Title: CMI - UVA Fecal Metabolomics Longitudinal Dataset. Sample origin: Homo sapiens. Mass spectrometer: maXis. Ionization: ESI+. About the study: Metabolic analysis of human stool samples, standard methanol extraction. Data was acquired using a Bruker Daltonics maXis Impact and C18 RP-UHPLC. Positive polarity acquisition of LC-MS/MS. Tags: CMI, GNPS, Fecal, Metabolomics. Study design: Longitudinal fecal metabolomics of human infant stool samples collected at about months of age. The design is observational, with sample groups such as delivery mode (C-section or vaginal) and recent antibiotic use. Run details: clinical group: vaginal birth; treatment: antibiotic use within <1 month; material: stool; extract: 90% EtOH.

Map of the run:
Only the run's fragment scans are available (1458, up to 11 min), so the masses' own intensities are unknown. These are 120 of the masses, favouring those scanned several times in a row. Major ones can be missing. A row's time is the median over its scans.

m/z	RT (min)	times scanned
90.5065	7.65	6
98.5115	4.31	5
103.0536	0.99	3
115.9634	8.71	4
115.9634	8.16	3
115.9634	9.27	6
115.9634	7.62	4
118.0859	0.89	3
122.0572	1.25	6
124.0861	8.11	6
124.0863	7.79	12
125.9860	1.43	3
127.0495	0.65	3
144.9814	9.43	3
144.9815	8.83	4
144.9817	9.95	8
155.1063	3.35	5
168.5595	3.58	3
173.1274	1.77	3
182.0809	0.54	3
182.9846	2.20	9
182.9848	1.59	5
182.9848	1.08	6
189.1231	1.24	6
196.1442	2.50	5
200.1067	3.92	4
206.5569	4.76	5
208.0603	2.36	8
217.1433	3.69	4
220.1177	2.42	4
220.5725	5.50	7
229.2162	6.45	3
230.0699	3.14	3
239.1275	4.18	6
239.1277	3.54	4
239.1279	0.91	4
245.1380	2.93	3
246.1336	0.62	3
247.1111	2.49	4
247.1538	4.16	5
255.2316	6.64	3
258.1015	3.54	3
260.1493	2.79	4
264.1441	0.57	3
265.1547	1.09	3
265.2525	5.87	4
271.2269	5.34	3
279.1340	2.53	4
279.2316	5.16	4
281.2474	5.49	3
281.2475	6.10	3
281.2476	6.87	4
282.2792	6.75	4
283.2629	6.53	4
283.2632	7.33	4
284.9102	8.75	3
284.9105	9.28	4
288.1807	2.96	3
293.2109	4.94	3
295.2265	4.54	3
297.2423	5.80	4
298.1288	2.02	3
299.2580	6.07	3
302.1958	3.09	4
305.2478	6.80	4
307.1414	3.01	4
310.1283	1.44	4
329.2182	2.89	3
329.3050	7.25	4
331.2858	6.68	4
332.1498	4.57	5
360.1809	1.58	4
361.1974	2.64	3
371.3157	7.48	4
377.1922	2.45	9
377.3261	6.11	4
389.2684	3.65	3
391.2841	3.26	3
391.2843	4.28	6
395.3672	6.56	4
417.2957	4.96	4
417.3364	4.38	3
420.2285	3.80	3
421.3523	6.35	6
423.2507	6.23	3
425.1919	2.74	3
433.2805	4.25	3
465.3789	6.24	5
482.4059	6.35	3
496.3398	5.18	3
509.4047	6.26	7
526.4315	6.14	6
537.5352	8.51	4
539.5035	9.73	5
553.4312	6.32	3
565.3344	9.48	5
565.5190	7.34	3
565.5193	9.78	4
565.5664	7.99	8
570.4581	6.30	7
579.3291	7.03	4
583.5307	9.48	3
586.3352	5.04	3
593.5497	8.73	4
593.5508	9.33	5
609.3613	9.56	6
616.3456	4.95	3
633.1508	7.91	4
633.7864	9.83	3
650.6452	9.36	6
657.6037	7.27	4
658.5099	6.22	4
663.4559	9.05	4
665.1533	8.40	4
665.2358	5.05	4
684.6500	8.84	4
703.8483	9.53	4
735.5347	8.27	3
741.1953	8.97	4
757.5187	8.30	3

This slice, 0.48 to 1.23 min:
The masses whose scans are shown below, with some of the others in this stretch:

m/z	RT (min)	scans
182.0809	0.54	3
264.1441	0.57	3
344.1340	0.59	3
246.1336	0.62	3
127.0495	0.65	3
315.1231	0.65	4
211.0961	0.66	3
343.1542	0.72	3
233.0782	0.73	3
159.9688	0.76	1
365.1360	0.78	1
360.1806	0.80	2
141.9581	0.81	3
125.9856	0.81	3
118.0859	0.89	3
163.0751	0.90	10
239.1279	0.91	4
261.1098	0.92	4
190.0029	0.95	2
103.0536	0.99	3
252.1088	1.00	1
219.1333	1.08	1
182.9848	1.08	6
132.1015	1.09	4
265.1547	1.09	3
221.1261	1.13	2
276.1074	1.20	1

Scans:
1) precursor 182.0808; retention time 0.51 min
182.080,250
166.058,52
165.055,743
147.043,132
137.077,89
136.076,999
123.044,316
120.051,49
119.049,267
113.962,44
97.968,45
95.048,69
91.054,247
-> Composition C9H12NO3+; not identified further. This scan alone may not settle the call.
Peak formulas, by exact mass: 91.054 C7H7+ (C2H5NO3 lost) | 119.049 C8H7O+ (CH5NO2 lost) | 123.044 C7H7O2+ (C2H5NO lost) | 136.076 C8H10NO+ (CH2O2 lost) | 147.043 C9H7O2+ (H2O + NH3 lost) | 182.080 precursor

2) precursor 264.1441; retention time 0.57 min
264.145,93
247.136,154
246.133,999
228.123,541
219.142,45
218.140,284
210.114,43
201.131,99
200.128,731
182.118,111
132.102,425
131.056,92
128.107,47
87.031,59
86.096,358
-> Likely formula C11H21NO6 ([M+H]+, ion C11H22NO6+).

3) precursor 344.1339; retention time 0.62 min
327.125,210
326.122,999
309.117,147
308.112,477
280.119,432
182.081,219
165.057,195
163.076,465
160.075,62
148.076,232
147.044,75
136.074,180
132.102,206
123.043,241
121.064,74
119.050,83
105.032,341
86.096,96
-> Likely formula C15H21NO8 ([M+H]+, ion C15H22NO8+). Likely class: Carboxylic acids and derivatives.
Peak formulas, by exact mass: 86.096 C5H12N+ | 105.032 C7H5O+ | 121.064 C8H9O+ | 123.043 C7H7O2+ | 136.074 C8H10NO+ | 147.044 C9H7O2+ | 148.076 C9H10NO+ | 160.075 C10H10NO+ | 165.057 C12H7N+• | 182.081 C9H12NO3+ | 308.112 C15H18NO6+ (2 H2O lost) | 326.122 C15H20NO7+ (H2O lost)
Structure candidates for C15H21NO8 [M+H]+, most likely first: N-(1-deoxy-fructopyranos-1-yl)-tyrosine betaine, O=C(O)C(Cc1ccc(O)cc1)NCC1(O)OCC(O)C(O)C1O: 0.17 | N-Fructosyl tyrosine, O=C(O)C(Cc1ccc(O)cc1)NCC1(O)OC(CO)C(O)C1O: 0.09 | something else: 0.74

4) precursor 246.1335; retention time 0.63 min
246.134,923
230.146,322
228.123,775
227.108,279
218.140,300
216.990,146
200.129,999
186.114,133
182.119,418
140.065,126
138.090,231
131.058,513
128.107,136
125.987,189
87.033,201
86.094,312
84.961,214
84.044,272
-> Appears at about the same time as scan 2, and together they fit one molecule, C11H21NO6, as [M+H]+ there and [M+H-H2O]+ here. From this scan alone: Precursor loses H2O to 228.123. Small ions: 128.107 C7H14NO+, 84.044 C4H6NO+.

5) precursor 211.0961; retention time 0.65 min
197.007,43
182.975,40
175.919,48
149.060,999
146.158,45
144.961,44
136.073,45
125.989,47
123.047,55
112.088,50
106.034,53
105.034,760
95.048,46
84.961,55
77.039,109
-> [M+H]+ of C11H14O4, probably 2-(2-Hydroxyethoxy)ethyl benzoate, O=C(OCCOCCO)c1ccccc1. This scan alone may not settle the call.
Peak formulas, by exact mass: 149.060 C9H9O2+ (*CCOC(=O)c1ccccc1)
Structure candidates for C11H14O4 [M+H]+, most likely first: 2-(2-Hydroxyethoxy)ethyl benzoate, O=C(OCCOCCO)c1ccccc1: 0.76 | something else: 0.24

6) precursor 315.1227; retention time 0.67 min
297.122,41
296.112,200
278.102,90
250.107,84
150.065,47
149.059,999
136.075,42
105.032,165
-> [M+H]+ of C18H18O5; best candidate, uncertain: Diethylene glycol dibenzoate, O=C(OCCOCCOC(=O)c1ccccc1)c1ccccc1.
Peak formulas, by exact mass: 105.032 C7H5O+ | 149.059 C9H9O2+
Structure candidates for C18H18O5 [M+H]+, most likely first: Diethylene glycol dibenzoate, O=C(OCCOCCOC(=O)c1ccccc1)c1ccccc1: 0.60 | 2,2'-[Oxybis(2,1-ethanediyloxy)]dibenzaldehyde, O=Cc1ccccc1OCCOCCOc1ccccc1C=O: 0.07 | something else: 0.33

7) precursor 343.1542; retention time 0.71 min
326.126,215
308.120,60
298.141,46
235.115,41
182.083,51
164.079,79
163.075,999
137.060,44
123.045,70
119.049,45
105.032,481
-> [M+H]+ of C20H22O5; probably Di(propylene glycol) dibenzoate, CC(COCC(C)OC(=O)c1ccccc1)OC(=O)c1ccccc1 or a near isomer.
Peak formulas, by exact mass: 119.049 C8H7O+ | 137.060 C8H9O2+ | 163.075 C10H11O2+
Structure candidates for C20H22O5 [M+H]+, most likely first: Di(propylene glycol) dibenzoate, CC(COCC(C)OC(=O)c1ccccc1)OC(=O)c1ccccc1: 0.45 | 2-(2-benzoyloxypropoxy)propyl benzoate, CC(COC(=O)c1ccccc1)OCC(C)OC(=O)c1ccccc1: 0.06 | 3-(3-benzoyloxypropoxy)propyl benzoate, O=C(OCCCOCCCOC(=O)c1ccccc1)c1ccccc1: 0.05 | something else: 0.44

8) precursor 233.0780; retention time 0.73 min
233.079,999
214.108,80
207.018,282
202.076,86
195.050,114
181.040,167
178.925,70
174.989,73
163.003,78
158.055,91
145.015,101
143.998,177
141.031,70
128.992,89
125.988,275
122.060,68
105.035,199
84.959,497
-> No annotation.

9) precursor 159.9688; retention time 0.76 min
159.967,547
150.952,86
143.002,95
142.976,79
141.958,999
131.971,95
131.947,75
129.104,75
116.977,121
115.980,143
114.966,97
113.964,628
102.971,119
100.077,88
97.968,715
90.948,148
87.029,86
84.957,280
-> Reads as inorganic or metal-containing ion.

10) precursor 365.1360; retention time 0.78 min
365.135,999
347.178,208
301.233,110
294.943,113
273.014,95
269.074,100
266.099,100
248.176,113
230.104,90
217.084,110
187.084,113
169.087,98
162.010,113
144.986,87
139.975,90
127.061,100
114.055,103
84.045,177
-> Ion formula probably C20H22NaO5+. This scan alone may not settle the call.

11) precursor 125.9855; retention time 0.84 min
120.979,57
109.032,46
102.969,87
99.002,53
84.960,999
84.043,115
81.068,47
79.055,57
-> Likely calcium adduct ion: CaC3H4NO2+.

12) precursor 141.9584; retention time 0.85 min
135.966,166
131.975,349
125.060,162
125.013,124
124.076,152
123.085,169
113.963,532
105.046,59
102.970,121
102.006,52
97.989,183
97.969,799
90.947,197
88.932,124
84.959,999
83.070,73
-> Reads as inorganic or metal-containing ion.

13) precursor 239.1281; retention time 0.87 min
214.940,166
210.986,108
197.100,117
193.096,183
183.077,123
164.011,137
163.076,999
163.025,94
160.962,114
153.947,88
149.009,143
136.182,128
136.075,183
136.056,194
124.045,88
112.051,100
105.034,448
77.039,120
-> Composition C13H19O4+; not identified further. This scan alone may not settle the call. Much of the strong signal is not assigned to this ion.

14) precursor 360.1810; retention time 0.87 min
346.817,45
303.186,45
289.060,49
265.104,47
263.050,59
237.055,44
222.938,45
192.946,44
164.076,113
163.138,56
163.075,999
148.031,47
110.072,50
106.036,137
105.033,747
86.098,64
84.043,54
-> Composition C20H26NO5+; not identified further. This scan alone may not settle the call.
Peak formulas, by exact mass: 105.033 C7H5O+ | 163.075 C10H11O2+

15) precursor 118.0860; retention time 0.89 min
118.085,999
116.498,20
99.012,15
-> Ion formula probably C5H12NO2+. This scan alone may not settle the call.

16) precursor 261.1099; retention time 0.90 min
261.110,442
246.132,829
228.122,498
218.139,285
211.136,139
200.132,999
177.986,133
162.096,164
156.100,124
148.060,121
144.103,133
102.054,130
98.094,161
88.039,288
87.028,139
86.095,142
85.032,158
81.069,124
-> Small ions: 102.054 C4H8NO2+, 88.039 C3H6NO2+.

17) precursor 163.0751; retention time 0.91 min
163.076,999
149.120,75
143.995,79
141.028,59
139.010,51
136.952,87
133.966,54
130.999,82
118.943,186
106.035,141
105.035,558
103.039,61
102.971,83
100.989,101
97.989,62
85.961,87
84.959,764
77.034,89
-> No annotation.

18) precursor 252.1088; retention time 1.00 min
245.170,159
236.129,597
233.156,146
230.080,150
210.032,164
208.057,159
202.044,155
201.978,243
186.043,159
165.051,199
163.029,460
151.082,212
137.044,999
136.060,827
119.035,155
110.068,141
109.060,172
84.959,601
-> Composition C10H14N5O3+; not identified further. This scan alone may not settle the call. Much of the strong signal is not assigned to this ion.

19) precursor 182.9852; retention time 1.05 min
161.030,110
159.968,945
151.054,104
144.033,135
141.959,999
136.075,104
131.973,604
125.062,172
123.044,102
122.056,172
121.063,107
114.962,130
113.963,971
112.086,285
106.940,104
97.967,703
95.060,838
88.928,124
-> Reads as inorganic or metal-containing ion. This scan alone may not settle the call.

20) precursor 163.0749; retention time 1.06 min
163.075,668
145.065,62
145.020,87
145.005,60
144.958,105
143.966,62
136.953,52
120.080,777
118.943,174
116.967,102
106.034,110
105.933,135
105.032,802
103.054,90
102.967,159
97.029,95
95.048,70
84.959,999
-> Small ions: 103.054 C8H7+.

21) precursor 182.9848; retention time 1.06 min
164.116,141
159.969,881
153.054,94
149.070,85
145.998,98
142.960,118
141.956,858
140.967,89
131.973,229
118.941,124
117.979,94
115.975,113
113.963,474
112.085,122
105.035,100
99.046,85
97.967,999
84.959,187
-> Reads as inorganic or metal-containing ion.

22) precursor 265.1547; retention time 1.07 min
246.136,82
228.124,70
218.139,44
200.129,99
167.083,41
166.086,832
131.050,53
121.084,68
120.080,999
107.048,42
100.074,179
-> Tentatively 2-(5-aminopentanoylamino)-3-phenylpropanoic acid, NCCCCC(=O)NC(Cc1ccccc1)C(=O)O or a related isomer (C14H20N2O3, [M+H]+). Likely class: Carboxylic acids and derivatives.
Peak formulas, by exact mass: 107.048 C7H7O+ | 120.080 C8H10N+ | 166.086 C9H12NO2+ (C5H9NO lost)
Structure candidates for C14H20N2O3 [M+H]+, most likely first: 2-(5-aminopentanoylamino)-3-phenylpropanoic acid, NCCCCC(=O)NC(Cc1ccccc1)C(=O)O: 0.24 | 2-(4-aminopentanoylamino)-3-phenylpropanoic acid, CC(N)CCC(=O)NC(Cc1ccccc1)C(=O)O: 0.11 | 2-[(4-amino-2-methylbutanoyl)amino]-3-phenylpropanoic acid, CC(CCN)C(=O)NC(Cc1ccccc1)C(=O)O: 0.04 | something else: 0.61

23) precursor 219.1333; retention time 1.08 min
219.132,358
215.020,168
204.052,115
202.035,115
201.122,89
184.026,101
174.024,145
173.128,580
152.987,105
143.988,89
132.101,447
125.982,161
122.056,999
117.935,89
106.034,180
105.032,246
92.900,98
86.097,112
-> Composition C9H19N2O4+; not identified further. This scan alone may not settle the call. Much of the strong signal is not assigned to this ion.

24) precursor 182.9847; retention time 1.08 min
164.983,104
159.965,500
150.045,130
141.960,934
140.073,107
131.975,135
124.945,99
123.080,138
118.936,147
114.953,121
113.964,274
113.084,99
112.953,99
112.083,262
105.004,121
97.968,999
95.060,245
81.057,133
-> Reads as inorganic or metal-containing ion. This scan alone may not settle the call.

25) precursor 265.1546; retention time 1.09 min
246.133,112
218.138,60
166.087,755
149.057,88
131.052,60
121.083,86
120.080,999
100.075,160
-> Ion formula probably C14H21N2O3+. This spectrum alone may not be enough to confirm it.
Peak formulas, by exact mass: 100.075 C5H10NO+ | 120.080 C8H10N+
Structure candidates for C14H20N2O3 [M+H]+, most likely first: Valylphenylalanine, CC(C)C(N)C(=O)NC(Cc1ccccc1)C(=O)O: 0.15 | something else: 0.85

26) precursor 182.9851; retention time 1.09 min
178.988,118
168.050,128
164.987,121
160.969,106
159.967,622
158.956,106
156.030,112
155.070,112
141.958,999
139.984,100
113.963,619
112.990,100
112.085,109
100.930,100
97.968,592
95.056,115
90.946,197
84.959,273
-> Reads as inorganic or metal-containing ion.

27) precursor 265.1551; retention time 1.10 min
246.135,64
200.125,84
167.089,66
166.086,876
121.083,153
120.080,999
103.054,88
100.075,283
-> Small ions: 120.080 C8H10N+, 103.054 C8H7+, 100.075 C5H10NO+.

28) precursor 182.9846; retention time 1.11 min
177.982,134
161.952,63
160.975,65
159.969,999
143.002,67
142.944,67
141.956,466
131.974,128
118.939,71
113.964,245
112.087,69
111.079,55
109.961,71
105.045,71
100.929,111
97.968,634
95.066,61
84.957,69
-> Reads as inorganic or metal-containing ion.

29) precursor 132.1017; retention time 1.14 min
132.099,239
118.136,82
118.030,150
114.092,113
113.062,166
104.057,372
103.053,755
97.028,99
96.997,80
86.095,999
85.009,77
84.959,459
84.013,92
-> Composition C6H14NO2+; not identified further. This scan alone may not settle the call. Much of the strong signal is not assigned to this ion.

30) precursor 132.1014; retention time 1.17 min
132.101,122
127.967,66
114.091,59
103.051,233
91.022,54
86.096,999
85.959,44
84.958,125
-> Tentatively Leucine, CC(C)CC(N)C(=O)O or a related isomer (C6H13NO2, [M+H]+). Likely class: Carboxylic acids and derivatives.
Peak formulas, by exact mass: 86.096 C5H12N+ (CH2O2 lost) | 114.091 C6H12NO+ (H2O lost) | 132.101 precursor

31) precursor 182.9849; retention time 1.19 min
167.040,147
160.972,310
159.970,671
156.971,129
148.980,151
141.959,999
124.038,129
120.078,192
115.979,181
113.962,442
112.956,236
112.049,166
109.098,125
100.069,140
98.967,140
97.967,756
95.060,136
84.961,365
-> Reads as inorganic or metal-containing ion.

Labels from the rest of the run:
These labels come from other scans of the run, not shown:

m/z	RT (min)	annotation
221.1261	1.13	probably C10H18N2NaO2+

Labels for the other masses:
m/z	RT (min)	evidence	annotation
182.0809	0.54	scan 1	probably C9H12NO3+
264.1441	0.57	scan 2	probably C11H21NO6 [M+H]+
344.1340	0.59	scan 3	probably C15H21NO8 [M+H]+
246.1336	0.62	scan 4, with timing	probably [M+H-H2O]+ of the molecule that gives 264.1441 (C11H21NO6)
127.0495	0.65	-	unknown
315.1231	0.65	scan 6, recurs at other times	tentatively Diethylene glycol dibenzoate, C18H18O5 [M+H]+, usually a lab contaminant (perhaps background, or a peak's tail)
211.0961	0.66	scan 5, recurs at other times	likely 2-(2-Hydroxyethoxy)ethyl benzoate, C11H14O4 [M+H]+, usually a lab contaminant (perhaps background, or a peak's tail)
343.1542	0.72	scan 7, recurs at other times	likely Di(propylene glycol) dibenzoate or an isomer, C20H22O5 [M+H]+, usually a lab contaminant (perhaps background, or a peak's tail)
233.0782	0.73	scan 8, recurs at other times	unknown (perhaps background, or a peak's tail)
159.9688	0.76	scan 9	probably an inorganic or metal-containing ion
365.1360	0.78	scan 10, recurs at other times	tentatively C20H22NaO5+ (perhaps background, or a peak's tail)
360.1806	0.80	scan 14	probably C20H26NO5+
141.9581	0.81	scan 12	probably an inorganic or metal-containing ion
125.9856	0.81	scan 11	probably a calcium adduct ion
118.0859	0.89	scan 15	tentatively C5H12NO2+
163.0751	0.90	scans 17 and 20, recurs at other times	unknown (perhaps background, or a peak's tail)
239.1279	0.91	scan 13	probably C13H19O4+ (the spectrum may be mixed)
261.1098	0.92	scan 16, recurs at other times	unknown (perhaps background, or a peak's tail)
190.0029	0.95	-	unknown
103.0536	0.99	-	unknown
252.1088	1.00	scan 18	probably C10H14N5O3+ (the spectrum may be mixed)
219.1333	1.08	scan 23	probably C9H19N2O4+ (the spectrum may be mixed)
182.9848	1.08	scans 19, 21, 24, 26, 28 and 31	probably an inorganic or metal-containing ion
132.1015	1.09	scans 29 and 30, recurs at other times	tentatively Leucine or an isomer, C6H13NO2 [M+H]+ (perhaps background, or a peak's tail)
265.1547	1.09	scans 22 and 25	tentatively 2-(5-aminopentanoylamino)-3-phenylpropanoic acid or an isomer, C14H20N2O3 [M+H]+
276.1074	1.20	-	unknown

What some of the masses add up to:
- At 0.57 min, 2 masses probably come from one molecule, C11H21NO6: 264.1441 [M+H]+ and 246.1336 [M+H-H2O]+.